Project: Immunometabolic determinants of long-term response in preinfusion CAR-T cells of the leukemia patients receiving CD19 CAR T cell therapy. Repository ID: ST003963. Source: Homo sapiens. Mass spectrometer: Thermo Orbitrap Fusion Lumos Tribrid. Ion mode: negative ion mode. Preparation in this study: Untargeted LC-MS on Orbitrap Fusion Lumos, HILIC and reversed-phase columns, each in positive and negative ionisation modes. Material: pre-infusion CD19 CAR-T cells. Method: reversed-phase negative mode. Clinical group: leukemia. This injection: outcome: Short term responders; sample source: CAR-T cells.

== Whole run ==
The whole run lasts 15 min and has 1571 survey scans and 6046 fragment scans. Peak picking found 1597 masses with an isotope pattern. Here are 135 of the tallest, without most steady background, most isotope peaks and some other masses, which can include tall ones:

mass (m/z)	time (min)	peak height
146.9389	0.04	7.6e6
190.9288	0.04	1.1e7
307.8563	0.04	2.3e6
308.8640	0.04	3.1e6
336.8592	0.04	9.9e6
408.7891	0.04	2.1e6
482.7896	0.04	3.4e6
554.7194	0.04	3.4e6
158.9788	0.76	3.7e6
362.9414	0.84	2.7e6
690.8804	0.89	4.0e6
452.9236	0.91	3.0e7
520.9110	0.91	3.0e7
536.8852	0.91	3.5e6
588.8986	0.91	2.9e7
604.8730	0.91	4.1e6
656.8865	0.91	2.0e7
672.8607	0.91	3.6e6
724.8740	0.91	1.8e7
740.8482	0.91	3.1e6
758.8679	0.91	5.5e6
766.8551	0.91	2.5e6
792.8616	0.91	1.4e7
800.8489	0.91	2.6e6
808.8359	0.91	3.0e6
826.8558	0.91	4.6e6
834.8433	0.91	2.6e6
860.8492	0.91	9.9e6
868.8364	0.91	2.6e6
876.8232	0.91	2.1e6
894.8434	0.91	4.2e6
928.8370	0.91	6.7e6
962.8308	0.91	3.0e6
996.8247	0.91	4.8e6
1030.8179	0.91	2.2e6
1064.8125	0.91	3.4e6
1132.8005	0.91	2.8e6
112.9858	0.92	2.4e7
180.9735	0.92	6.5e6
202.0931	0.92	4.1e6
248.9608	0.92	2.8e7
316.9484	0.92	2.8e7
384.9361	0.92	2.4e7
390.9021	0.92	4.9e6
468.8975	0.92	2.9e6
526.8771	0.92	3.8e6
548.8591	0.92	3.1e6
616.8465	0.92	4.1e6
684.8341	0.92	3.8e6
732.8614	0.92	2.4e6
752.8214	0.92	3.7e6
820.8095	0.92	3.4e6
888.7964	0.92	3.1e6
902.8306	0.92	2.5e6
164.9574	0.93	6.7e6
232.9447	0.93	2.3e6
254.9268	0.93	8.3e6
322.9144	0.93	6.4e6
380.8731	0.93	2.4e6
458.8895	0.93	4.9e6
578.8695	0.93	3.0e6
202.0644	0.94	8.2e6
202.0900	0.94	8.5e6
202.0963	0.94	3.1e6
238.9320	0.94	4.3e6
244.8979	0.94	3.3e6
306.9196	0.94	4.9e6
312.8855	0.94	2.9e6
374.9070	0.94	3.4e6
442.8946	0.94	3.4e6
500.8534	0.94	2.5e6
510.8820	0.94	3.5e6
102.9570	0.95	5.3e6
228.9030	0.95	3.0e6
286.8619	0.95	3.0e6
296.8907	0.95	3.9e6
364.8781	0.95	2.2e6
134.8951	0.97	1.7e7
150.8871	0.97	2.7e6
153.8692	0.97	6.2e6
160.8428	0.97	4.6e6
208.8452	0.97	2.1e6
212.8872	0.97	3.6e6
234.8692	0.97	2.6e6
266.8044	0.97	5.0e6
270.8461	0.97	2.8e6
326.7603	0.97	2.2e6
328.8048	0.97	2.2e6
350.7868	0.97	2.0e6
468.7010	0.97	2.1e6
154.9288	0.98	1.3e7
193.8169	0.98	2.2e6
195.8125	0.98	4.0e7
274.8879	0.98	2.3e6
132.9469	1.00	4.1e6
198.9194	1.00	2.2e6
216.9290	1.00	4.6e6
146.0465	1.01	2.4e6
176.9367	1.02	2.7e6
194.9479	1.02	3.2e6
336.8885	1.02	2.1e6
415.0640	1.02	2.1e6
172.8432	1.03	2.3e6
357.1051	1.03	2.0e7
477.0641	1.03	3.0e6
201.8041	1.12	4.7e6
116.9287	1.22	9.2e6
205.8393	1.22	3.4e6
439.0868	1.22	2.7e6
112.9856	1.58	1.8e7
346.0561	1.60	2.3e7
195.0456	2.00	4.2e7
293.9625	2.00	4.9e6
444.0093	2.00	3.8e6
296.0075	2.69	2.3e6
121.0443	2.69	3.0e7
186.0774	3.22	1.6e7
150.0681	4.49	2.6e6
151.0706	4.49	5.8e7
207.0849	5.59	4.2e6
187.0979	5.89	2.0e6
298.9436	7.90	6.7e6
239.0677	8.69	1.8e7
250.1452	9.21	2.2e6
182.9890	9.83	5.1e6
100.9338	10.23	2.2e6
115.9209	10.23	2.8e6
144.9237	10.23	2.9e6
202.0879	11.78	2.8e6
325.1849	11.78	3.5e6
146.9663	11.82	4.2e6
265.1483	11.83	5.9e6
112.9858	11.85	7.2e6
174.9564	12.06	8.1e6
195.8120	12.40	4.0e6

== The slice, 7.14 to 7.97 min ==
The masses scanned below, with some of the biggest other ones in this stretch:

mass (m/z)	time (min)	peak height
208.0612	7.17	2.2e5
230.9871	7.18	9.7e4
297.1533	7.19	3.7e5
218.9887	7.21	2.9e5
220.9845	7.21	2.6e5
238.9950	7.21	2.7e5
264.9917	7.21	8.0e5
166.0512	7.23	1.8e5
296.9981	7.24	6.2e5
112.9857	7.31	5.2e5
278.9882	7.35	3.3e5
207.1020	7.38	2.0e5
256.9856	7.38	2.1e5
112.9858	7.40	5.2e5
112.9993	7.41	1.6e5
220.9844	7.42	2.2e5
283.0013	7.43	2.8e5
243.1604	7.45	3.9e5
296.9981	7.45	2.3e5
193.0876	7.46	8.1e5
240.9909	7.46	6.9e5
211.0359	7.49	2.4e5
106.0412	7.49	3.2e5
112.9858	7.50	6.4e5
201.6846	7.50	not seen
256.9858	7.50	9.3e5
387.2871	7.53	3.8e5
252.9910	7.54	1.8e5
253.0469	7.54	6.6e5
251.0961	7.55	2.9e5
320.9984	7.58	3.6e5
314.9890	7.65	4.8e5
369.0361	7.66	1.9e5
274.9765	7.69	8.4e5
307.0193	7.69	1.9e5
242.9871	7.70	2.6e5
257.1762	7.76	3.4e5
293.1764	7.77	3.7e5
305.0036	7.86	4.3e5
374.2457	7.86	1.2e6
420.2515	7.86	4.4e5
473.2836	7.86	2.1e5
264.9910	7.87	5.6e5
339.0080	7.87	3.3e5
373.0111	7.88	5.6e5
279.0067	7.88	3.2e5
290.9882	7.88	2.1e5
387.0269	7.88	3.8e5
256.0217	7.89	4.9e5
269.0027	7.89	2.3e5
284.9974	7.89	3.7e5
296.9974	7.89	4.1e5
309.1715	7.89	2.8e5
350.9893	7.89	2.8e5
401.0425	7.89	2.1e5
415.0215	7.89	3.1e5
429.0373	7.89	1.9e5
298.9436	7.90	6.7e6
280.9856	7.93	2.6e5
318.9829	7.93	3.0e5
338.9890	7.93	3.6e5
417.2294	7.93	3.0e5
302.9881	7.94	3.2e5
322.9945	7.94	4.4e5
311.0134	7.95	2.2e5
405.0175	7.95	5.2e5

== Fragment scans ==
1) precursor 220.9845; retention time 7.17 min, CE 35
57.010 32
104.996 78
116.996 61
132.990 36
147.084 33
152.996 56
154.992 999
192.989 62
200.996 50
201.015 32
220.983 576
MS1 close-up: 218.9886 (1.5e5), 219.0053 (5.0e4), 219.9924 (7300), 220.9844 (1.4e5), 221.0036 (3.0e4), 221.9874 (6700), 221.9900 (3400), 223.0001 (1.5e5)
Tentative composition C6F7O-. Estimated probability 0.80.
Annotated peaks: 104.996: C4F3- (C2F4O lost); 116.996: C5F3- (CF4O lost); 154.992: C5F5- (CF2O lost); 192.989: C5F7- (CO lost); 220.983: precursor

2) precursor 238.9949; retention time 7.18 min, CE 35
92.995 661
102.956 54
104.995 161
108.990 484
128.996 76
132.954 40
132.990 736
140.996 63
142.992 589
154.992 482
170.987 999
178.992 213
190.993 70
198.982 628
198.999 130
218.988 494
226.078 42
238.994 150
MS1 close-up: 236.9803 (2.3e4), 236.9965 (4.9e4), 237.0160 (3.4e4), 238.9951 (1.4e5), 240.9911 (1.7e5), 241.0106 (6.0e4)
Tentative composition C6H2F7O2-. Estimated probability 0.79.
Annotated peaks: 92.995: C3F3- (C3H2F4O2 lost); 104.995: C4F3- (C2H2F4O2 lost); 108.990: C3F3O- (C3H2F4O lost); 140.996: C4HF4O- (C2HF3O lost); 142.992: C4F5- (C2H2F2O2 lost); 154.992: C5F5- (CH2F2O2 lost); 170.987: C5F5O- (CH2F2O lost); 190.993: C5HF6O- (CHFO lost); 218.988: C6HF6O2- (HF lost); 238.994: precursor

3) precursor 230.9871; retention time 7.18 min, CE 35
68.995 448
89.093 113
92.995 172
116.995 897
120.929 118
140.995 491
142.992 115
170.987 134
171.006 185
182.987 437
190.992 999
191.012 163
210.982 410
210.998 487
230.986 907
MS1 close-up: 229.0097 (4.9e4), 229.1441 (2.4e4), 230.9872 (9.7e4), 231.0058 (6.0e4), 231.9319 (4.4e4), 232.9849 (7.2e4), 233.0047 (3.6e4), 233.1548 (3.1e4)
Tentative composition C5H2F6NaO2-. This ion alone may not settle the call. Estimated probability 0.64.
Annotated peaks: 142.992: C4F5- (CH2FNaO2 lost); 170.987: C5F5O-; 182.987: C3HF6O2- (C2HNa lost); 190.992: C5HF6O- (HNaO lost); 230.986: precursor

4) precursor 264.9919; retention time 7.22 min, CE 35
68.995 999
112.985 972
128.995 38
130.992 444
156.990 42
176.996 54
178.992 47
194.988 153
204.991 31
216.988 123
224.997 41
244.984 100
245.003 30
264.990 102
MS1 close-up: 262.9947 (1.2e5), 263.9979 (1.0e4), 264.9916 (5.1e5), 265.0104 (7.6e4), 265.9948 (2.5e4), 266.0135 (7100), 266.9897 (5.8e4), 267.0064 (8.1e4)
Losses from the precursor: HF to 244.984, CH4S to 216.988.

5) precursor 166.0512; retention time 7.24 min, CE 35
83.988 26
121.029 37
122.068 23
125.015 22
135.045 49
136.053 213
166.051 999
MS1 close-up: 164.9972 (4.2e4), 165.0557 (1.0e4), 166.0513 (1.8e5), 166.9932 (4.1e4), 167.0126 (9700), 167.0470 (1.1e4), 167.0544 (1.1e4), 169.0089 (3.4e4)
Likely formula C8H9NO3 ([M-H]-, ion C8H8NO3-).

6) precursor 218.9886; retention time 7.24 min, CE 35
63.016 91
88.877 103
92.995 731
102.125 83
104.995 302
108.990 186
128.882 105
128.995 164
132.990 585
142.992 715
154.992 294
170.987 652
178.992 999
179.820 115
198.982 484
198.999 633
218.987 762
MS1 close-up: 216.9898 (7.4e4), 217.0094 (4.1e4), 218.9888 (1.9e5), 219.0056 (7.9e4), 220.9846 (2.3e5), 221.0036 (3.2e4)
Tentative composition C6HF6O2-. Estimated probability 0.83.
Annotated peaks: 92.995: C3F3- (C3HF3O2 lost); 104.995: C4F3- (C2HF3O2 lost); 108.990: C3F3O- (C3HF3O lost); 132.990: C5F3O- (CHF3O lost); 142.992: C4F5- (C2HFO2 lost); 154.992: C5F5- (CHFO2 lost); 170.987: C5F5O- (CHFO lost); 198.982: C6F5O2- (HF lost); 218.987: precursor

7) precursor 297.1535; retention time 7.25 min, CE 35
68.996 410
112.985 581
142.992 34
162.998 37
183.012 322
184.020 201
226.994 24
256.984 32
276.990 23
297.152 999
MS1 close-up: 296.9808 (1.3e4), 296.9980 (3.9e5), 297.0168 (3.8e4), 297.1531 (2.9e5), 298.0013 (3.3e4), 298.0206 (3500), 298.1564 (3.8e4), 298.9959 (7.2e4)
Ion formula C16H25O3S-; adduct and structure open. This scan alone may not settle the call. The spectrum may be mixed.

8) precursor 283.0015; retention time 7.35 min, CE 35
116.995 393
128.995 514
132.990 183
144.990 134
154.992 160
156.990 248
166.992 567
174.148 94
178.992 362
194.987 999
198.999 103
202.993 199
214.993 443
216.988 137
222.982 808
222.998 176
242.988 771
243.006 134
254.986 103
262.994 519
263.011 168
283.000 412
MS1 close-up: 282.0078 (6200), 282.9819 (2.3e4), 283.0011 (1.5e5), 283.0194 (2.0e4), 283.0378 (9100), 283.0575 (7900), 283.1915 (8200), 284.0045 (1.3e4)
Losses from the precursor: HF to 262.994.

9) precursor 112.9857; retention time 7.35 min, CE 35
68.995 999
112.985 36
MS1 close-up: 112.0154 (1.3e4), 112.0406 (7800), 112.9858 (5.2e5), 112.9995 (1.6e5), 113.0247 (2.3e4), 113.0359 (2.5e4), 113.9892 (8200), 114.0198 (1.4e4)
Likely Trifluoroacetic acid, O=C(O)C(F)(F)F (C2HF3O2, [M-H]-). Estimated probability 0.77. Likely class: Carboxylic acids and derivatives. This scan alone may not settle the call.
Structure candidates for C2HF3O2 [M-H]-, most likely first: Trifluoroacetic acid, O=C(O)C(F)(F)F 0.77; not listed 0.23
Annotated peaks: 68.995: CF3- (CO2 lost); 112.985: precursor

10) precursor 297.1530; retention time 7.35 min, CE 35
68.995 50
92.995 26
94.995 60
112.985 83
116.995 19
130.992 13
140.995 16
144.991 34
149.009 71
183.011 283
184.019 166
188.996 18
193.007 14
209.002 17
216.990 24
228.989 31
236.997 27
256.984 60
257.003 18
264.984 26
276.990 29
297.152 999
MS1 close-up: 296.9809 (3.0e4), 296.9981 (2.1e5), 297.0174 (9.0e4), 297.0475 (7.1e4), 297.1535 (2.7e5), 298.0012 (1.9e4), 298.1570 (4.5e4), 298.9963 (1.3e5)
Likely formula C16H26O3S ([M-H]-, ion C16H25O3S-). This scan alone may not settle the call. Estimated probability 0.93. The spectrum may be mixed.
Annotated peaks: 183.011: C8H7O3S- (C8H18 lost); 184.019: C8H8O3S-•; 297.152: precursor

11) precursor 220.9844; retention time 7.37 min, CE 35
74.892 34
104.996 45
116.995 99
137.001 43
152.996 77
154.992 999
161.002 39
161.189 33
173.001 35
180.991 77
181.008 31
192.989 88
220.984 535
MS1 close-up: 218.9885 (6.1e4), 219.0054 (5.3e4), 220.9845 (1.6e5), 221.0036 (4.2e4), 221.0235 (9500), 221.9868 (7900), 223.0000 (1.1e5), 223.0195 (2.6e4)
Tentative composition C6F7O-. Estimated probability 0.80.
Annotated peaks: 104.996: C4F3- (C2F4O lost); 116.995: C5F3- (CF4O lost); 154.992: C5F5- (CF2O lost); 192.989: C5F7- (CO lost); 220.984: precursor

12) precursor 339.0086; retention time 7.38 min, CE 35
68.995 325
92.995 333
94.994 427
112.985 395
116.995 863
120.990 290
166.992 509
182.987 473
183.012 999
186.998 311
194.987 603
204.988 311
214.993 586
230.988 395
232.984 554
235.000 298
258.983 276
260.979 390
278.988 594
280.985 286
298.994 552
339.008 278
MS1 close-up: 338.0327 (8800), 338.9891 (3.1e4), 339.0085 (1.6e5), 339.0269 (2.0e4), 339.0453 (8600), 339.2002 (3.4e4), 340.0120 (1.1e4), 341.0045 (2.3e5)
Reads as metal adduct ion. Estimated probability 0.58.

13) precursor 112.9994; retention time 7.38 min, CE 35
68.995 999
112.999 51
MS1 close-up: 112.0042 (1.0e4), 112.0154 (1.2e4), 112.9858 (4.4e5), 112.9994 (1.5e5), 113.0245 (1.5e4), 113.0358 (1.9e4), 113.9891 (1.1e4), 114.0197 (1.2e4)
Tentative composition C3HN2O3-. This scan alone may not settle the call. Some main peaks are unassigned, so the spectrum may be mixed. The spectrum may be mixed.

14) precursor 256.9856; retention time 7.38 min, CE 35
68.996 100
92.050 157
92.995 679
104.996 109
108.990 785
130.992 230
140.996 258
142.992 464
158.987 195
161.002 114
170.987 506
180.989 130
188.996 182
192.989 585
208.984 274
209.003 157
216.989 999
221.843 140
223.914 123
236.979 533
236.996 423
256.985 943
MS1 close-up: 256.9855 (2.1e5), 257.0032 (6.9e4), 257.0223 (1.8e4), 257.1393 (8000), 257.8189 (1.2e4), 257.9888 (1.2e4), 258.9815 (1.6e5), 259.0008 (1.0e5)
Losses from the precursor: HF to 236.979.

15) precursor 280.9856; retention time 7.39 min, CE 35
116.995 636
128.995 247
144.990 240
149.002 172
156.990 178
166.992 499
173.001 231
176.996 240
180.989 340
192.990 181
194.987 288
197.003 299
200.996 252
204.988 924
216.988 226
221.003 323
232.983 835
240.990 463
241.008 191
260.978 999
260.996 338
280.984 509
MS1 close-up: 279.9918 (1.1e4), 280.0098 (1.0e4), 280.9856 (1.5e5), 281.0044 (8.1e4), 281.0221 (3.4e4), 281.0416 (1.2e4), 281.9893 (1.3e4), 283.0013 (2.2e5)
Losses from the precursor: HF to 260.978.

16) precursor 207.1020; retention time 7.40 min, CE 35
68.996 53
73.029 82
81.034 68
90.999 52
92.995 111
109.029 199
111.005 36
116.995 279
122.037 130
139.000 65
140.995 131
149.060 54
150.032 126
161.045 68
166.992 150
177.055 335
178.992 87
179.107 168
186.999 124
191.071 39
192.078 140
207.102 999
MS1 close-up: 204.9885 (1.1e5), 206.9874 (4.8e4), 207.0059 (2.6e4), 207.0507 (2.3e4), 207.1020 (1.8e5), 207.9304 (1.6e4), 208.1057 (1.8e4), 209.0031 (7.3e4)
Tentative composition C12H15O3-. Estimated probability 0.79.
Annotated peaks: 73.029: C3H5O2- (C9H10O lost); 81.034: C5H5O- (C7H10O2 lost); 109.029: C6H5O2- (C6H10O lost); 122.037: C7H6O2-•; 149.060: C9H9O2- (C3H6O lost); 150.032: C8H6O3-•; 177.055: C10H9O3- (C2H6 lost); 179.107: C11H15O2- (CO lost); 191.071: C11H11O3- (CH4 lost); 192.078: C11H12O3-•; 207.102: precursor

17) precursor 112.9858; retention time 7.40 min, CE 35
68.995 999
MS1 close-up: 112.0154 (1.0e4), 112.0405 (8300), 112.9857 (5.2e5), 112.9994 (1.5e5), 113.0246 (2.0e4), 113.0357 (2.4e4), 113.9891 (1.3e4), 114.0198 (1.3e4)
Likely Trifluoroacetic acid, O=C(O)C(F)(F)F (C2HF3O2, [M-H]-). This scan alone may not settle the call. Estimated probability 0.77.
Structure candidates for C2HF3O2 [M-H]-, most likely first: Trifluoroacetic acid, O=C(O)C(F)(F)F 0.77; not listed 0.23
Annotated peaks: 68.995: CF3- (CO2 lost)

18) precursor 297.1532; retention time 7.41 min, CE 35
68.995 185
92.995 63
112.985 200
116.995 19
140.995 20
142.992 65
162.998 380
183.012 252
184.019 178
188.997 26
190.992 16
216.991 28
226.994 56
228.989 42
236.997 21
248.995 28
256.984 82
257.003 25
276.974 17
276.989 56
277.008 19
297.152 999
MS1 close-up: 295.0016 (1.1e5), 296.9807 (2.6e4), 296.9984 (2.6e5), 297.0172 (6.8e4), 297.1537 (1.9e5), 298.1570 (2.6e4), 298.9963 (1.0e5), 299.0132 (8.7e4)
Ion formula C16H25O3S-; adduct and structure open. This scan alone may not settle the call. The spectrum may be mixed.

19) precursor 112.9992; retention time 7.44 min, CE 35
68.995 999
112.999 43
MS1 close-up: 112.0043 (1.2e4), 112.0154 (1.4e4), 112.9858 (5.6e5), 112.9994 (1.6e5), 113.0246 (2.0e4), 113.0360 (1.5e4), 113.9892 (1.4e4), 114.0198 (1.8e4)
Ion formula C3HN2O3-; adduct and structure open. Some main peaks are unassigned, so the spectrum may be mixed. The spectrum may be mixed.

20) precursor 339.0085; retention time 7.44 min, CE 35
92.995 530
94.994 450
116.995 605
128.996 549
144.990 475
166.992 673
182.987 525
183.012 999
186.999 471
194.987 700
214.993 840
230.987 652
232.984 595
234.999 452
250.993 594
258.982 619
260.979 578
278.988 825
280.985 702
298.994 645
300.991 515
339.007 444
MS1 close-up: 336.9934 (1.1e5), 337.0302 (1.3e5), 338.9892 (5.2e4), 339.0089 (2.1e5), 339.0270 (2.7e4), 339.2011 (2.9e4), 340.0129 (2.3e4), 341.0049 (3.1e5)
Reads as metal adduct ion. Estimated probability 0.58.

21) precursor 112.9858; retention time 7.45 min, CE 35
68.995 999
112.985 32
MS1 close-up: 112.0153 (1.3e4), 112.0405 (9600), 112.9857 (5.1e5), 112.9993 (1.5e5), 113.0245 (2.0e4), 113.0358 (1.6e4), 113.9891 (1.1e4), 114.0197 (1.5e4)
Likely formula C2HF3O2 ([M-H]-, ion C2F3O2-). Estimated probability 0.86. Likely class: Carboxylic acids and derivatives. This scan alone may not settle the call.
Structure candidates for C2HF3O2 [M-H]-, most likely first: Trifluoroacetic acid, O=C(O)C(F)(F)F 0.43; 2,2-difluoro-2-hydroxyacetyl fluoride, O=C(F)C(O)(F)F 0.08; 3,3,4-trifluorodioxetane, FC1OOC1(F)F 0.03; not listed 0.46
Annotated peaks: 68.995: CF3- (CO2 lost); 112.985: precursor

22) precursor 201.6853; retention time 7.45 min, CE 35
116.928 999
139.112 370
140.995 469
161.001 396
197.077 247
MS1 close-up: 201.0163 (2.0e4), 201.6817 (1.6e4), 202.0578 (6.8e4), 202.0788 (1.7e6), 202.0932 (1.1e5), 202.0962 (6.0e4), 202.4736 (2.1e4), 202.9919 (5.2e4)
Reads as inorganic or metal-containing ion. This scan alone may not settle the call. Estimated probability 0.53.

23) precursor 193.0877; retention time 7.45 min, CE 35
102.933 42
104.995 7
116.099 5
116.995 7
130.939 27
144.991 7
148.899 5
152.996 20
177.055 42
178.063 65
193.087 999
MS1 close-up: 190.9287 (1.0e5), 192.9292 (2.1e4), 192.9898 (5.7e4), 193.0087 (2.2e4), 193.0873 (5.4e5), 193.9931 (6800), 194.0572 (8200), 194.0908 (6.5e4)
Ion formula C11H13O3-; adduct and structure open. This scan alone may not settle the call.

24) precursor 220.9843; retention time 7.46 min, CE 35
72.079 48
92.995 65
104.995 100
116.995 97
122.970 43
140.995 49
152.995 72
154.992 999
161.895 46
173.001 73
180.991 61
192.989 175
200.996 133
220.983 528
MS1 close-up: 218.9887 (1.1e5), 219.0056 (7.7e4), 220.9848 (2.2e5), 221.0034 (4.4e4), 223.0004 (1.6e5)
Tentative composition C6F7O-. Estimated probability 0.80.
Annotated peaks: 92.995: C3F3- (C3F4O lost); 104.995: C4F3- (C2F4O lost); 116.995: C5F3- (CF4O lost); 154.992: C5F5- (CF2O lost); 192.989: C5F7- (CO lost); 220.983: precursor

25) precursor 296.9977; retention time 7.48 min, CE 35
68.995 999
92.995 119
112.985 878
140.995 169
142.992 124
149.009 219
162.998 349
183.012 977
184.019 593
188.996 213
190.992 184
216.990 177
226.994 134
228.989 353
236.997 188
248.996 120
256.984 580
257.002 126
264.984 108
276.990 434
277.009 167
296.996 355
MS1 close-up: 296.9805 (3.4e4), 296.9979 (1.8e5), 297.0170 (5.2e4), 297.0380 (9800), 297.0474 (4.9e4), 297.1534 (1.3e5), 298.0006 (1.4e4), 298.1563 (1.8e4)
Tentative composition C9H4F6NaO3-. This ion alone may not settle the call. Estimated probability 0.77. The spectrum may be mixed.
Annotated peaks: 112.985: C2F3O2- (C7H4F3NaO lost); 142.992: C4H2F2NaO2- (C5H2F4O lost); 162.998: C4H3F3NaO2- (C5HF3O lost); 188.996: C8HF4O-; 236.997: C9H2F5O2-; 276.990: C9H3F5NaO3- (HF lost); 296.996: precursor

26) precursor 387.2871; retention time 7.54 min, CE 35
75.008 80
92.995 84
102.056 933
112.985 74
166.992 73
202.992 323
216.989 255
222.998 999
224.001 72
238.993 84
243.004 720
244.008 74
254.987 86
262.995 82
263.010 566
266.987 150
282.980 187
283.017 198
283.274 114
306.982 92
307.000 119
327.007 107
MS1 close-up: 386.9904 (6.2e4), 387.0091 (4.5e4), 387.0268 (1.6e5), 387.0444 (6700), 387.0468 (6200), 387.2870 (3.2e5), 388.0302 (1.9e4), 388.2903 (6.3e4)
Tentative composition C20H39N2O5-. Some main peaks are unassigned, so the spectrum may be mixed.

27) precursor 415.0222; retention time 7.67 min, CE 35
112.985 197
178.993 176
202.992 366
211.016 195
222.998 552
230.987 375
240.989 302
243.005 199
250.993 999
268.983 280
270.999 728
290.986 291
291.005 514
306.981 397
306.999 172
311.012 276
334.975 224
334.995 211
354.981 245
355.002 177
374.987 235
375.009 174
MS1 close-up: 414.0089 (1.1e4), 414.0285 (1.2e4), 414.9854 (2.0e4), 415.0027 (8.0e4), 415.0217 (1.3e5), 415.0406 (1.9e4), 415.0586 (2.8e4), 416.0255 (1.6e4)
Reads as metal adduct ion. Estimated probability 0.60. The spectrum may be mixed.

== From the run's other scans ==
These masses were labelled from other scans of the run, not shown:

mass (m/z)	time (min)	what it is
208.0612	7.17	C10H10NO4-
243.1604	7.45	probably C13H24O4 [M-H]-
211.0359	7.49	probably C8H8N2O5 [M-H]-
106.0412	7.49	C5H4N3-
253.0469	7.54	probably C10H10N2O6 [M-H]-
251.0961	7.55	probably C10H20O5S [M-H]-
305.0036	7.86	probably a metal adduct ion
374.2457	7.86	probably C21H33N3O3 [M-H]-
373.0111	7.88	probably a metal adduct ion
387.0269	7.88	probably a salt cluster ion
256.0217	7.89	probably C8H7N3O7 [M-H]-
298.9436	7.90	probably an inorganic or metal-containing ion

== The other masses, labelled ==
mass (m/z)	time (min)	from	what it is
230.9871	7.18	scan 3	tentatively C5H2F6NaO2-
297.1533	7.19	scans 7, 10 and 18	probably C16H26O3S [M-H]- (the spectrum may be mixed)
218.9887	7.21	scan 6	tentatively C6HF6O2-
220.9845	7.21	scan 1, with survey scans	probably an isotope peak of 218.9887, and not the ion that its scan alone suggests
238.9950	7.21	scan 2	tentatively C6H2F7O2-
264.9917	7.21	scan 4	unassigned
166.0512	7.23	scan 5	probably C8H9NO3 [M-H]-
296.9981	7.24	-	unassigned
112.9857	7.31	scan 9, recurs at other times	likely Trifluoroacetic acid, C2HF3O2 [M-H]-, usually a lab contaminant (perhaps background, or a peak's tail)
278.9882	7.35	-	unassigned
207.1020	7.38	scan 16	tentatively C12H15O3-
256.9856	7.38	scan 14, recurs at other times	unassigned (perhaps background, or a peak's tail)
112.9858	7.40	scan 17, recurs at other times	likely Trifluoroacetic acid, C2HF3O2 [M-H]-, usually a lab contaminant (perhaps background, or a peak's tail)
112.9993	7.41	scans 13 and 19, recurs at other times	tentatively C3HN2O3- (the spectrum may be mixed) (perhaps background, or a peak's tail)
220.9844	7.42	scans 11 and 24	tentatively C6F7O-
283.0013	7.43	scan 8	unassigned
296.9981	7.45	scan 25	tentatively C9H4F6NaO3- (the spectrum may be mixed)
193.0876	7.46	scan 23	probably C11H13O3-
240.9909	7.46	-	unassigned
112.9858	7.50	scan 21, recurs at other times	probably C2HF3O2 [M-H]- (perhaps background, or a peak's tail)
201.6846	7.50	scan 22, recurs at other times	probably an inorganic or metal-containing ion (not in the survey scan, so doubtful) (perhaps background, or a peak's tail)
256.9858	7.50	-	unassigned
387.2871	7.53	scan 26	tentatively C20H39N2O5- (the spectrum may be mixed)
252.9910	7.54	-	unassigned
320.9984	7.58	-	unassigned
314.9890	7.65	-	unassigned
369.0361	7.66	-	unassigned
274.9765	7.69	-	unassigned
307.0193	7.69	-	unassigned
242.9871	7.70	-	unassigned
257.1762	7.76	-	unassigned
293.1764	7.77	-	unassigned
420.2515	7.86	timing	probably [M+HCOO]- of the molecule that gives 374.2457 (C21H33N3O3)
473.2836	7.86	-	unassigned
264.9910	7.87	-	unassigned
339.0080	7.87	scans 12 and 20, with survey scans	probably an isotope peak of 337.0103
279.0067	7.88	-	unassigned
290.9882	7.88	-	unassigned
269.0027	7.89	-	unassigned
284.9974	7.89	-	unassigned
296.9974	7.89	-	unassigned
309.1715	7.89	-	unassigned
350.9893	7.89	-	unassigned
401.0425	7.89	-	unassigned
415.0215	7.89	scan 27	probably a metal adduct ion
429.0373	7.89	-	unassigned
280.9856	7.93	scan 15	unassigned
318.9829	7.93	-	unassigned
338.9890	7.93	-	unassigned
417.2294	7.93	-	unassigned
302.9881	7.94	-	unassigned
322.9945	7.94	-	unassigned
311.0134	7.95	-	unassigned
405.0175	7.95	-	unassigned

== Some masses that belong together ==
- At 7.86 min, 2 masses probably come from one molecule, C21H33N3O3: 374.2457 [M-H]- and 420.2515 [M+HCOO]-.